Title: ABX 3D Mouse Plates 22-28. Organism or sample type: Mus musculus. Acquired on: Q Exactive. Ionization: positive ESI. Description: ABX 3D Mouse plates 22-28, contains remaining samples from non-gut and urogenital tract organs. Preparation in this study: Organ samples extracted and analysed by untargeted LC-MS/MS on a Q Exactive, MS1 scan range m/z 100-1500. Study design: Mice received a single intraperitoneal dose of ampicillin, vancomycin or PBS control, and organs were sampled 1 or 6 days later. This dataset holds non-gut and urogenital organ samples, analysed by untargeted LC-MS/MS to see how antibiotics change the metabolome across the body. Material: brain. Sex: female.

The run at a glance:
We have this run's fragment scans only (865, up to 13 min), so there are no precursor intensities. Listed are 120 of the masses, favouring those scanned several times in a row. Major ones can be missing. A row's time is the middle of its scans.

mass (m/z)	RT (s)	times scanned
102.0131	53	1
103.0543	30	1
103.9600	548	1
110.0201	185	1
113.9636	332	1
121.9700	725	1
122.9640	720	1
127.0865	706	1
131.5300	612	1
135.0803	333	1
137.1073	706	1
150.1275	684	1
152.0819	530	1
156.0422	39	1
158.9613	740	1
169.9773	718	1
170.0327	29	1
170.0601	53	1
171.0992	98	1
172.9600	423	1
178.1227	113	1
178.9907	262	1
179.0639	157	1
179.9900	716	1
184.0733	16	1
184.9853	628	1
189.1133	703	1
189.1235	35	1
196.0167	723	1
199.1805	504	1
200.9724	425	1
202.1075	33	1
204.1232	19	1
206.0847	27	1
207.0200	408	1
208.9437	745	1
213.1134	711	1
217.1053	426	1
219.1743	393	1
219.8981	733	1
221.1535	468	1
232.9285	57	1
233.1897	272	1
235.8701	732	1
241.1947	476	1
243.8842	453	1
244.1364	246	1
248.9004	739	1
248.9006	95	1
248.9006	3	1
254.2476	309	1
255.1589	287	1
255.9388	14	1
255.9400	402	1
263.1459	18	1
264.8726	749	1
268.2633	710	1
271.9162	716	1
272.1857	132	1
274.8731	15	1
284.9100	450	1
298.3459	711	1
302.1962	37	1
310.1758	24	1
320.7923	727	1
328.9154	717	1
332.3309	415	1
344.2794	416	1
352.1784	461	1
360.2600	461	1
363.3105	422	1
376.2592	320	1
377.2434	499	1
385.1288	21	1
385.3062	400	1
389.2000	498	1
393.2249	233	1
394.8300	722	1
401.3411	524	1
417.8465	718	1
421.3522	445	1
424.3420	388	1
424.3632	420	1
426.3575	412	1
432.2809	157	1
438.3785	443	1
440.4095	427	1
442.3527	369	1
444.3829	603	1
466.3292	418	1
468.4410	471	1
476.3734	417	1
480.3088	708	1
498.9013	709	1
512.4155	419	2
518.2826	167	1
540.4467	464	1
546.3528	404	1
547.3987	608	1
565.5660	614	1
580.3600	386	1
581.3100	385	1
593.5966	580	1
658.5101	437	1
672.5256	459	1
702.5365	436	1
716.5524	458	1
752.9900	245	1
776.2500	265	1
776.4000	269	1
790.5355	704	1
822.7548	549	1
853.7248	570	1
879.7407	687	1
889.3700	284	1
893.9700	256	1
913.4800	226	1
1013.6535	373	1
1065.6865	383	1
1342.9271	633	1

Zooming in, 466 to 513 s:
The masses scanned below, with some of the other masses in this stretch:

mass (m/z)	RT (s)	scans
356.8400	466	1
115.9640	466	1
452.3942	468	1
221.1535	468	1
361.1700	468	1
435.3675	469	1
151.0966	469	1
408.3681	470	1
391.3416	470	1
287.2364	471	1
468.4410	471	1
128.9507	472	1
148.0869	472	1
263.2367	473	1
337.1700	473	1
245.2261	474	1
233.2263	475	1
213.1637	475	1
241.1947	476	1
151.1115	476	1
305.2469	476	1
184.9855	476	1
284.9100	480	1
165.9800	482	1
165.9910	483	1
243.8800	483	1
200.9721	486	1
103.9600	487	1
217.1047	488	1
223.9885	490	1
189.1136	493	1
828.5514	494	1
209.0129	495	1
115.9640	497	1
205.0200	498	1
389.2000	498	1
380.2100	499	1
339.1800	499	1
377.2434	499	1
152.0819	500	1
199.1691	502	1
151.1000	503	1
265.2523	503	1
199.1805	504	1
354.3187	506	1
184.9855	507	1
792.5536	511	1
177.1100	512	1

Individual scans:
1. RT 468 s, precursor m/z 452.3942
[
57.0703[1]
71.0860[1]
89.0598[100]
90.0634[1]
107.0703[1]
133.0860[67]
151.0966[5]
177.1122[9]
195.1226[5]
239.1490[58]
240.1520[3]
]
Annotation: [M+NH4]+ of C24H50O6; probably CCCCCCCCCCCCCCOCCOCCOCCOCCOCCO or a near isomer. Likely class: Organooxygen compounds.
Fragment ions:
  m/z 239.1490 C10H23O6+
  m/z 195.1226 C8H19O5+
  m/z 151.0966 C6H15O4+

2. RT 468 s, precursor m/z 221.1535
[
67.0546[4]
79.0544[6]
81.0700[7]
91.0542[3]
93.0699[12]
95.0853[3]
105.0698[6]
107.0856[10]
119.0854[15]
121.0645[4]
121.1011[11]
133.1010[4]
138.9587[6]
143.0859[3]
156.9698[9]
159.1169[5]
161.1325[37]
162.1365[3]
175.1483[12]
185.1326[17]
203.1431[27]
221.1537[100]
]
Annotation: The ion is C14H21O2+.
Fragment ions:
  m/z 221.1537 C14H21O2+ precursor
  m/z 203.1431 C14H19O+ (H2O lost)
  m/z 185.1326 C14H17+ (2 H2O lost)
  m/z 175.1483 C13H19+ (CH2O2 lost)
  m/z 161.1325 C12H17+ (C2H4O2 lost)
  m/z 159.1169 C12H15+ (C2H6O2 lost)
  m/z 143.0859 C11H11+
  m/z 133.1010 C10H13+ (C4H8O2 lost)
  m/z 121.1011 C9H13+
  m/z 121.0645 C8H9O+
  m/z 119.0854 C9H11+
  m/z 107.0856 C8H11+
  m/z 105.0698 C8H9+
  m/z 95.0853 C7H11+
  m/z 93.0699 C7H9+
  m/z 91.0542 C7H7+
  m/z 81.0700 C6H9+
  m/z 79.0544 C6H7+
  m/z 67.0546 C5H7+

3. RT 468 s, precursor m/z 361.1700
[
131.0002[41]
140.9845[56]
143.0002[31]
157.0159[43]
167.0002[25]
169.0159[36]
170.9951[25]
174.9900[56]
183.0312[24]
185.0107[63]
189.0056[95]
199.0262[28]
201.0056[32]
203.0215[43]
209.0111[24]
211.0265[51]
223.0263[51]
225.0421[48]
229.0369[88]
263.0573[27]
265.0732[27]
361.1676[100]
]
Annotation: Likely nickel adduct ion: NiC17H35O2S+.

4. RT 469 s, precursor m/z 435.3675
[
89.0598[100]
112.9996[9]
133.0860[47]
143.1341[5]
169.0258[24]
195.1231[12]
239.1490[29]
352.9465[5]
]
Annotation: Appears at about the same time as scan 1, and the two masses fit one molecule, C24H50O6, as [M+NH4]+ there and [M+H]+ here. [M+H]+ of C24H50O6; probably CCCCCCCCCCCCCCOCCOCCOCCOCCOCCO or a near isomer. Likely class: Organooxygen compounds.
Fragment ions:
  m/z 239.1490 C10H23O6+
  m/z 195.1231 C8H19O5+

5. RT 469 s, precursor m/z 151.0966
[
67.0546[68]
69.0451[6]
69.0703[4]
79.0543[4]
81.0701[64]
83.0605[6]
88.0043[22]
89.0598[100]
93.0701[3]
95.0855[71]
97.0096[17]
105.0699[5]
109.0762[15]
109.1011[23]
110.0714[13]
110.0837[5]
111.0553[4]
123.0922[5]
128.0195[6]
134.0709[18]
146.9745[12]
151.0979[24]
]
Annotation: [M+H]+ of C6H14O4, probably Triethylene glycol, OCCOCCOCCO.

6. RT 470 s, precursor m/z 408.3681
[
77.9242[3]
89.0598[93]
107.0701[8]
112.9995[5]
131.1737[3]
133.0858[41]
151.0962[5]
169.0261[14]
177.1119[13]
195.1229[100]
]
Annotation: Tentatively 2-[2-[2-(2-tetradecoxyethoxy)ethoxy]ethoxy]ethanol, CCCCCCCCCCCCCCOCCOCCOCCOCCO or a related isomer (C22H46O5, [M+NH4]+). Likely class: Organooxygen compounds.
Fragment ions:
  m/z 195.1229 C8H19O5+
  m/z 151.0962 C6H15O4+
  m/z 107.0701 C4H11O3+

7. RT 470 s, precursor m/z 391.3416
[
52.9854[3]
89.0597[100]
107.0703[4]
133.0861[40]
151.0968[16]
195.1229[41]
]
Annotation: Appears at about the same time as scan 6, and together they fit one molecule, C22H46O5, as [M+NH4]+ there and [M+H]+ here. [M+H]+ of C22H46O5; probably 2-[2-[2-(2-tetradecoxyethoxy)ethoxy]ethoxy]ethanol, CCCCCCCCCCCCCCOCCOCCOCCOCCO or a near isomer. Likely class: Organooxygen compounds.
Fragment ions:
  m/z 195.1229 C8H19O5+
  m/z 151.0968 C6H15O4+
  m/z 107.0703 C4H11O3+

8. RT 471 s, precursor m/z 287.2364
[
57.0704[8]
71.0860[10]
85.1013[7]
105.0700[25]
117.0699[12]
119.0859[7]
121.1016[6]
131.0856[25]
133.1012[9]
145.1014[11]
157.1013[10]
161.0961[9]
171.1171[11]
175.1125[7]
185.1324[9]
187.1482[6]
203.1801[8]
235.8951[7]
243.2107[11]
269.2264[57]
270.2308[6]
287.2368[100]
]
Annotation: Ion C20H31O+, likely [M+H-H2O]+ of C20H32O2; structure open.
Fragment ions:
  m/z 287.2368 C20H31O+ precursor
  m/z 269.2264 C20H29+ (H2O lost)
  m/z 243.2107 C18H27+ (C2H4O lost)
  m/z 203.1801 C15H23+ (C5H8O lost)
  m/z 187.1482 C14H19+
  m/z 185.1324 C14H17+
  m/z 175.1125 C12H15O+
  m/z 171.1171 C13H15+
  m/z 161.0961 C11H13O+
  m/z 157.1013 C12H13+
  m/z 145.1014 C11H13+
  m/z 133.1012 C10H13+
  m/z 131.0856 C10H11+
  m/z 121.1016 C9H13+
  m/z 119.0859 C9H11+
  m/z 117.0699 C9H9+
  m/z 105.0700 C8H9+
  m/z 85.1013 C6H13+
  m/z 71.0860 C5H11+
  m/z 57.0704 C4H9+

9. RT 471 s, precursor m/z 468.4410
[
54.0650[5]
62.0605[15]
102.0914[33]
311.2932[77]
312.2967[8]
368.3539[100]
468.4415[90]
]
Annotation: [M+H]+ of C29H57NO3; probably CCCCCCCCCCCCCCCCCC(=O)OCCN1C(C)(C)CC(O)CC1(C)C or a near isomer. Likely class: Fatty Acyls.
Fragment ions:
  m/z 468.4415 C29H58NO3+ precursor
  m/z 368.3539 C23H46NO2+
  m/z 102.0914 C5H12NO+
  m/z 62.0605 C2H8NO+

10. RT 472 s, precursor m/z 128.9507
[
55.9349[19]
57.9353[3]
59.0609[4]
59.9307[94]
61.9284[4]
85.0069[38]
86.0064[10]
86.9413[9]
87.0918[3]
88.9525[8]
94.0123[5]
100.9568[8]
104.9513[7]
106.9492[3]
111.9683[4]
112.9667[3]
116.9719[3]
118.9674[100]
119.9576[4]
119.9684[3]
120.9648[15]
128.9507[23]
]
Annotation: Reads as inorganic or metal-containing ion.

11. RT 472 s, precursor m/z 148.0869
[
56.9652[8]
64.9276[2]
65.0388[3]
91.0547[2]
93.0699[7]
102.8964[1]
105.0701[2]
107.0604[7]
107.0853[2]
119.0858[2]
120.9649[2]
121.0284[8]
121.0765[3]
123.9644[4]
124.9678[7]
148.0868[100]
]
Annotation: The ion is C8H10N3+. A better scan would help confirm this.

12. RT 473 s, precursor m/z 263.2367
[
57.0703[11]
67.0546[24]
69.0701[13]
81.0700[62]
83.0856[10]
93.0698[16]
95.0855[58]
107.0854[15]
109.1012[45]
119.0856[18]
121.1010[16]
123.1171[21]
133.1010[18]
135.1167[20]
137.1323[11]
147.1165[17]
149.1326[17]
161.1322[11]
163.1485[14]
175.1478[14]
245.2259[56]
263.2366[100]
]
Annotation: The ion is C18H31O+. Likely class: Fatty Acyls.
Fragment ions:
  m/z 263.2366 C18H31O+ precursor
  m/z 245.2259 C18H29+ (H2O lost)
  m/z 175.1478 C13H19+ (C5H12O lost)
  m/z 163.1485 C12H19+
  m/z 161.1322 C12H17+
  m/z 149.1326 C11H17+
  m/z 147.1165 C11H15+
  m/z 137.1323 C10H17+
  m/z 135.1167 C10H15+
  m/z 133.1010 C10H13+
  m/z 123.1171 C9H15+
  m/z 121.1010 C9H13+
  m/z 119.0856 C9H11+
  m/z 109.1012 C8H13+
  m/z 107.0854 C8H11+
  m/z 95.0855 C7H11+
  m/z 93.0698 C7H9+
  m/z 83.0856 C6H11+
  m/z 81.0700 C6H9+
  m/z 69.0701 C5H9+
  m/z 67.0546 C5H7+
  m/z 57.0703 C4H9+

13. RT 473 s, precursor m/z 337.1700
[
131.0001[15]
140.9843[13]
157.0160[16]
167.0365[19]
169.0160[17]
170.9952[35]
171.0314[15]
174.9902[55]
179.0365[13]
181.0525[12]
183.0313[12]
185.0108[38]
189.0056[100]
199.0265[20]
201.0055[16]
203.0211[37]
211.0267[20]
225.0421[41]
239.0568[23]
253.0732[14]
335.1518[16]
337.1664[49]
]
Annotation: Likely nickel adduct ion: NiC15H35O2S+.

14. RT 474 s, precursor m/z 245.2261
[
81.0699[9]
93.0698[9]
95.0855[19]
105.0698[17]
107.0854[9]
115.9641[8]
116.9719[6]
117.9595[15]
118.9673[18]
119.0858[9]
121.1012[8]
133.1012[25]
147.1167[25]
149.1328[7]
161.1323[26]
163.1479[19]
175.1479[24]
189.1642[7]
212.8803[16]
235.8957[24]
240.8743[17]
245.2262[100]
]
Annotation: The ion is C18H29+.
Chance of each structure for C18H30O [M+H-H2O]+:
  0.12 octadeca-7,9,12,15-tetraen-6-ol, CCC=CCC=CCC=CC=CC(O)CCCCC
  0.03 octadeca-4,6,9,12-tetraen-3-ol, CCCCCC=CCC=CCC=CC=CC(O)CC
  0.85 other
Fragment ions:
  m/z 245.2262 C18H29+ precursor
  m/z 189.1642 C14H21+ (C4H8 lost)
  m/z 175.1479 C13H19+ (C5H10 lost)
  m/z 163.1479 C12H19+ (C6H10 lost)
  m/z 161.1323 C12H17+ (C6H12 lost)
  m/z 149.1328 C11H17+ (C7H12 lost)
  m/z 147.1167 C11H15+ (C7H14 lost)
  m/z 133.1012 C10H13+
  m/z 121.1012 C9H13+
  m/z 119.0858 C9H11+
  m/z 107.0854 C8H11+
  m/z 105.0698 C8H9+
  m/z 95.0855 C7H11+
  m/z 93.0698 C7H9+
  m/z 81.0699 C6H9+

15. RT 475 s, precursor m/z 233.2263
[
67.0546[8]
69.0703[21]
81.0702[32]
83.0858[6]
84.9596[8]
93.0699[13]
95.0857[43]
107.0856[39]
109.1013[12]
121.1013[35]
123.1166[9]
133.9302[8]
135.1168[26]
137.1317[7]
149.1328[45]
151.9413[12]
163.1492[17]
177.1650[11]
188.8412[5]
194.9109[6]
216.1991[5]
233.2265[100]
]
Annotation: The ion is C17H29+.
Chance of each structure for C17H30O [M+H-H2O]+:
  0.08 heptadeca-7,9,12-trien-6-ol, CCCCC=CCC=CC=CC(O)CCCCC
  0.04 C=CCCCCCC(O)C=CC=CCCCCC (in silico)
  0.88 other
Fragment ions:
  m/z 233.2265 C17H29+ precursor
  m/z 163.1492 C12H19+ (C5H10 lost)
  m/z 149.1328 C11H17+ (C6H12 lost)
  m/z 137.1317 C10H17+ (C7H12 lost)
  m/z 135.1168 C10H15+ (C7H14 lost)
  m/z 123.1166 C9H15+
  m/z 121.1013 C9H13+
  m/z 109.1013 C8H13+
  m/z 107.0856 C8H11+
  m/z 95.0857 C7H11+
  m/z 93.0699 C7H9+
  m/z 83.0858 C6H11+
  m/z 81.0702 C6H9+
  m/z 69.0703 C5H9+
  m/z 67.0546 C5H7+

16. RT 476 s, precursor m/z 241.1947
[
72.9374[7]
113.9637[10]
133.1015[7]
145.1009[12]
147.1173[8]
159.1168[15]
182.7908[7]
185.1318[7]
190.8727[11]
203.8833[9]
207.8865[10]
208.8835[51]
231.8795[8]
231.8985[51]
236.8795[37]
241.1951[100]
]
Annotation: Best ion formula, uncertain: C18H25+. Another ion of the same compound would help confirm this. Some main peaks are unassigned, so the spectrum may be mixed.

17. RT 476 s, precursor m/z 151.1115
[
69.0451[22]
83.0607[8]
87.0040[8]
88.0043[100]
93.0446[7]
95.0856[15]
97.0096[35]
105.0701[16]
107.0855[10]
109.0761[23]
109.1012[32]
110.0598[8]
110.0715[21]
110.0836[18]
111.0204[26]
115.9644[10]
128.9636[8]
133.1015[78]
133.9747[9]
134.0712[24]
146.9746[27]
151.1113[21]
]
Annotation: Ion C10H15O+, likely [M+H]+ of C10H14O; structure open.

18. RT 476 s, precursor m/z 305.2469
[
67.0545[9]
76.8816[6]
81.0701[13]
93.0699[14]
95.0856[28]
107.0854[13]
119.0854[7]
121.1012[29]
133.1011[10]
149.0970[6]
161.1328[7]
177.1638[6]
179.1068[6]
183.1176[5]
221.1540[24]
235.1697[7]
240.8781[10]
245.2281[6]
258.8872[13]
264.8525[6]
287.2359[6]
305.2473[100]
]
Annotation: The ion is C20H33O2+. Likely class: Fatty Acyls.
Fragment ions:
  m/z 305.2473 C20H33O2+ precursor
  m/z 287.2359 C20H31O+ (H2O lost)
  m/z 235.1697 C15H23O2+ (C5H10 lost)
  m/z 221.1540 C14H21O2+ (C6H12 lost)
  m/z 179.1068 C11H15O2+
  m/z 177.1638 C13H21+
  m/z 161.1328 C12H17+
  m/z 149.0970 C10H13O+
  m/z 133.1011 C10H13+
  m/z 121.1012 C9H13+
  m/z 119.0854 C9H11+
  m/z 107.0854 C8H11+
  m/z 95.0856 C7H11+
  m/z 93.0699 C7H9+
  m/z 81.0701 C6H9+
  m/z 67.0545 C5H7+

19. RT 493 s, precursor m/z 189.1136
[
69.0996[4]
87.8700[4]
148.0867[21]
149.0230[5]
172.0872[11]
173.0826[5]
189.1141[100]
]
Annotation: The ion is C10H13N4+.
Fragment ions:
  m/z 189.1141 C10H13N4+ precursor
  m/z 173.0826 C9H9N4+ (CH4 lost)
  m/z 172.0872 C10H10N3+ (NH3 lost)
  m/z 148.0867 C8H10N3+ (C2H3N lost)

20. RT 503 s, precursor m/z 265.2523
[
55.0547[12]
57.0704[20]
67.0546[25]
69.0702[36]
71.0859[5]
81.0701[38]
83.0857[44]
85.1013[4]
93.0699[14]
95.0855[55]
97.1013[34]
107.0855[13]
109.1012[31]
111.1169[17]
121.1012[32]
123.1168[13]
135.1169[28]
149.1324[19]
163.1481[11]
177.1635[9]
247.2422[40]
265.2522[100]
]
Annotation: Lipid FA 18:1 (C18H34O2, [M+H-H2O]+), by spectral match. Class: fatty acid.
Fragment ions:
  m/z 265.2522 C18H33O+ precursor
  m/z 247.2422 C18H31+ (H2O lost)
  m/z 177.1635 C13H21+ (C5H12O lost)
  m/z 163.1481 C12H19+
  m/z 149.1324 C11H17+
  m/z 135.1169 C10H15+
  m/z 123.1168 C9H15+
  m/z 121.1012 C9H13+
  m/z 111.1169 C8H15+
  m/z 109.1012 C8H13+
  m/z 107.0855 C8H11+
  m/z 97.1013 C7H13+
  m/z 95.0855 C7H11+
  m/z 93.0699 C7H9+
  m/z 85.1013 C6H13+
  m/z 83.0857 C6H11+
  m/z 81.0701 C6H9+
  m/z 71.0859 C5H11+
  m/z 69.0702 C5H9+
  m/z 67.0546 C5H7+
  m/z 57.0704 C4H9+
  m/z 55.0547 C4H7+

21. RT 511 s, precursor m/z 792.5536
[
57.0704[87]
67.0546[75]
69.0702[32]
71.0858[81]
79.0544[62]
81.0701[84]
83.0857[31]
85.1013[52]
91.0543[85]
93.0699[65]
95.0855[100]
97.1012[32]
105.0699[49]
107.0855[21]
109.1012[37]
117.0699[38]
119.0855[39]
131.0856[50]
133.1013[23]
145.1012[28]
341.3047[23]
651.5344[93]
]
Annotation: Lipid: PE 40:6 (C45H78NO8P, [M+H]+).
Fragment ions:
  m/z 651.5344 C43H71O4+
  m/z 341.3047 C21H41O3+
  m/z 145.1012 C11H13+
  m/z 133.1013 C10H13+
  m/z 131.0856 C10H11+
  m/z 119.0855 C9H11+
  m/z 117.0699 C9H9+
  m/z 109.1012 C8H13+
  m/z 107.0855 C8H11+
  m/z 105.0699 C8H9+
  m/z 97.1012 C7H13+
  m/z 95.0855 C7H11+
  m/z 93.0699 C7H9+
  m/z 91.0543 C7H7+
  m/z 85.1013 C6H13+
  m/z 83.0857 C6H11+
  m/z 81.0701 C6H9+
  m/z 79.0544 C6H7+
  m/z 71.0858 C5H11+
  m/z 69.0702 C5H9+
  m/z 67.0546 C5H7+
  m/z 57.0704 C4H9+

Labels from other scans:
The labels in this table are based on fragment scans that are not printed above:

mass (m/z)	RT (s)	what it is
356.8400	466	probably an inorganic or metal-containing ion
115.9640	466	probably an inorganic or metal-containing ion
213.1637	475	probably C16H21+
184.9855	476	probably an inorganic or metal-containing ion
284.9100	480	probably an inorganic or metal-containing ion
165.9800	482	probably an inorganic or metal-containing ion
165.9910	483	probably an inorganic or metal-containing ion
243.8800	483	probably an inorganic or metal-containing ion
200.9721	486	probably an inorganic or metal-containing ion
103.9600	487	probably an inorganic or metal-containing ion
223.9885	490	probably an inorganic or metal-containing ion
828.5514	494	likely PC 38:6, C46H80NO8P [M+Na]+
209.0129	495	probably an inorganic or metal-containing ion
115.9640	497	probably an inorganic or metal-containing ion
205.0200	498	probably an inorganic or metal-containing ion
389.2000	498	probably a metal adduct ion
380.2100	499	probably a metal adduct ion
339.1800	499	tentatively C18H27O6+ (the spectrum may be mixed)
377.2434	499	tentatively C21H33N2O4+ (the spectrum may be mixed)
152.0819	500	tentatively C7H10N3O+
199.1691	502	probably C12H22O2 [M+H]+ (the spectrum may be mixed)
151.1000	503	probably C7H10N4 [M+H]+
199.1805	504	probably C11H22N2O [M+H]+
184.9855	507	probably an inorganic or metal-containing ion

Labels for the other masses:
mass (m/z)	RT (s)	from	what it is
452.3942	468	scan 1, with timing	probably [M+NH4]+ of the molecule that gives 435.3675 (likely CCCCCCCCCCCCCCOCCOCCOCCOCCOCCO or an isomer), usually a lab contaminant
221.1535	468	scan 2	C14H21O2+
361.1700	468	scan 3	probably a nickel adduct ion
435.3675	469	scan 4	likely CCCCCCCCCCCCCCOCCOCCOCCOCCOCCO or an isomer, C24H50O6 [M+H]+, usually a lab contaminant
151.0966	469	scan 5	likely Triethylene glycol, C6H14O4 [M+H]+, usually a lab contaminant
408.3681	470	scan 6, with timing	probably [M+NH4]+ of the molecule that gives 391.3416 (C22H46O5), usually a lab contaminant
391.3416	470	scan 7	likely 2-[2-[2-(2-tetradecoxyethoxy)ethoxy]ethoxy]ethanol or an isomer, C22H46O5 [M+H]+, usually a lab contaminant
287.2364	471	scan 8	probably C20H32O2 [M+H-H2O]+
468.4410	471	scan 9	likely CCCCCCCCCCCCCCCCCC(=O)OCCN1C(C)(C)CC(O)CC1(C)C or an isomer, C29H57NO3 [M+H]+, usually a lab contaminant
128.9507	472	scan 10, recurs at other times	probably an inorganic or metal-containing ion (perhaps background, or a peak's tail)
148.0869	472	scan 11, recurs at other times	probably C8H10N3+ (perhaps background, or a peak's tail)
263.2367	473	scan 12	C18H31O+
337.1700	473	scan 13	probably a nickel adduct ion
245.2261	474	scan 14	C18H29+
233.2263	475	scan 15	C17H29+
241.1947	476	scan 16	tentatively C18H25+ (the spectrum may be mixed)
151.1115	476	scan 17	probably C10H14O [M+H]+
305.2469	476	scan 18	C20H33O2+
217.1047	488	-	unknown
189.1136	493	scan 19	C10H13N4+
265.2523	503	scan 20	putatively FA 18:1, C18H34O2 [M+H-H2O]+
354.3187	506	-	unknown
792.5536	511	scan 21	PE 40:6, C45H78NO8P [M+H]+
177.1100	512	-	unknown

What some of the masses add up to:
- At 469 s, 2 masses probably come from one molecule, likely CCCCCCCCCCCCCCOCCOCCOCCOCCOCCO or an isomer (C24H50O6), usually a lab contaminant: 435.3675 [M+H]+ and 452.3942 [M+NH4]+.
- At 470 s, 2 masses probably come from one molecule, likely 2-[2-[2-(2-tetradecoxyethoxy)ethoxy]ethoxy]ethanol or an isomer (C22H46O5), usually a lab contaminant: 391.3416 [M+H]+ and 408.3681 [M+NH4]+.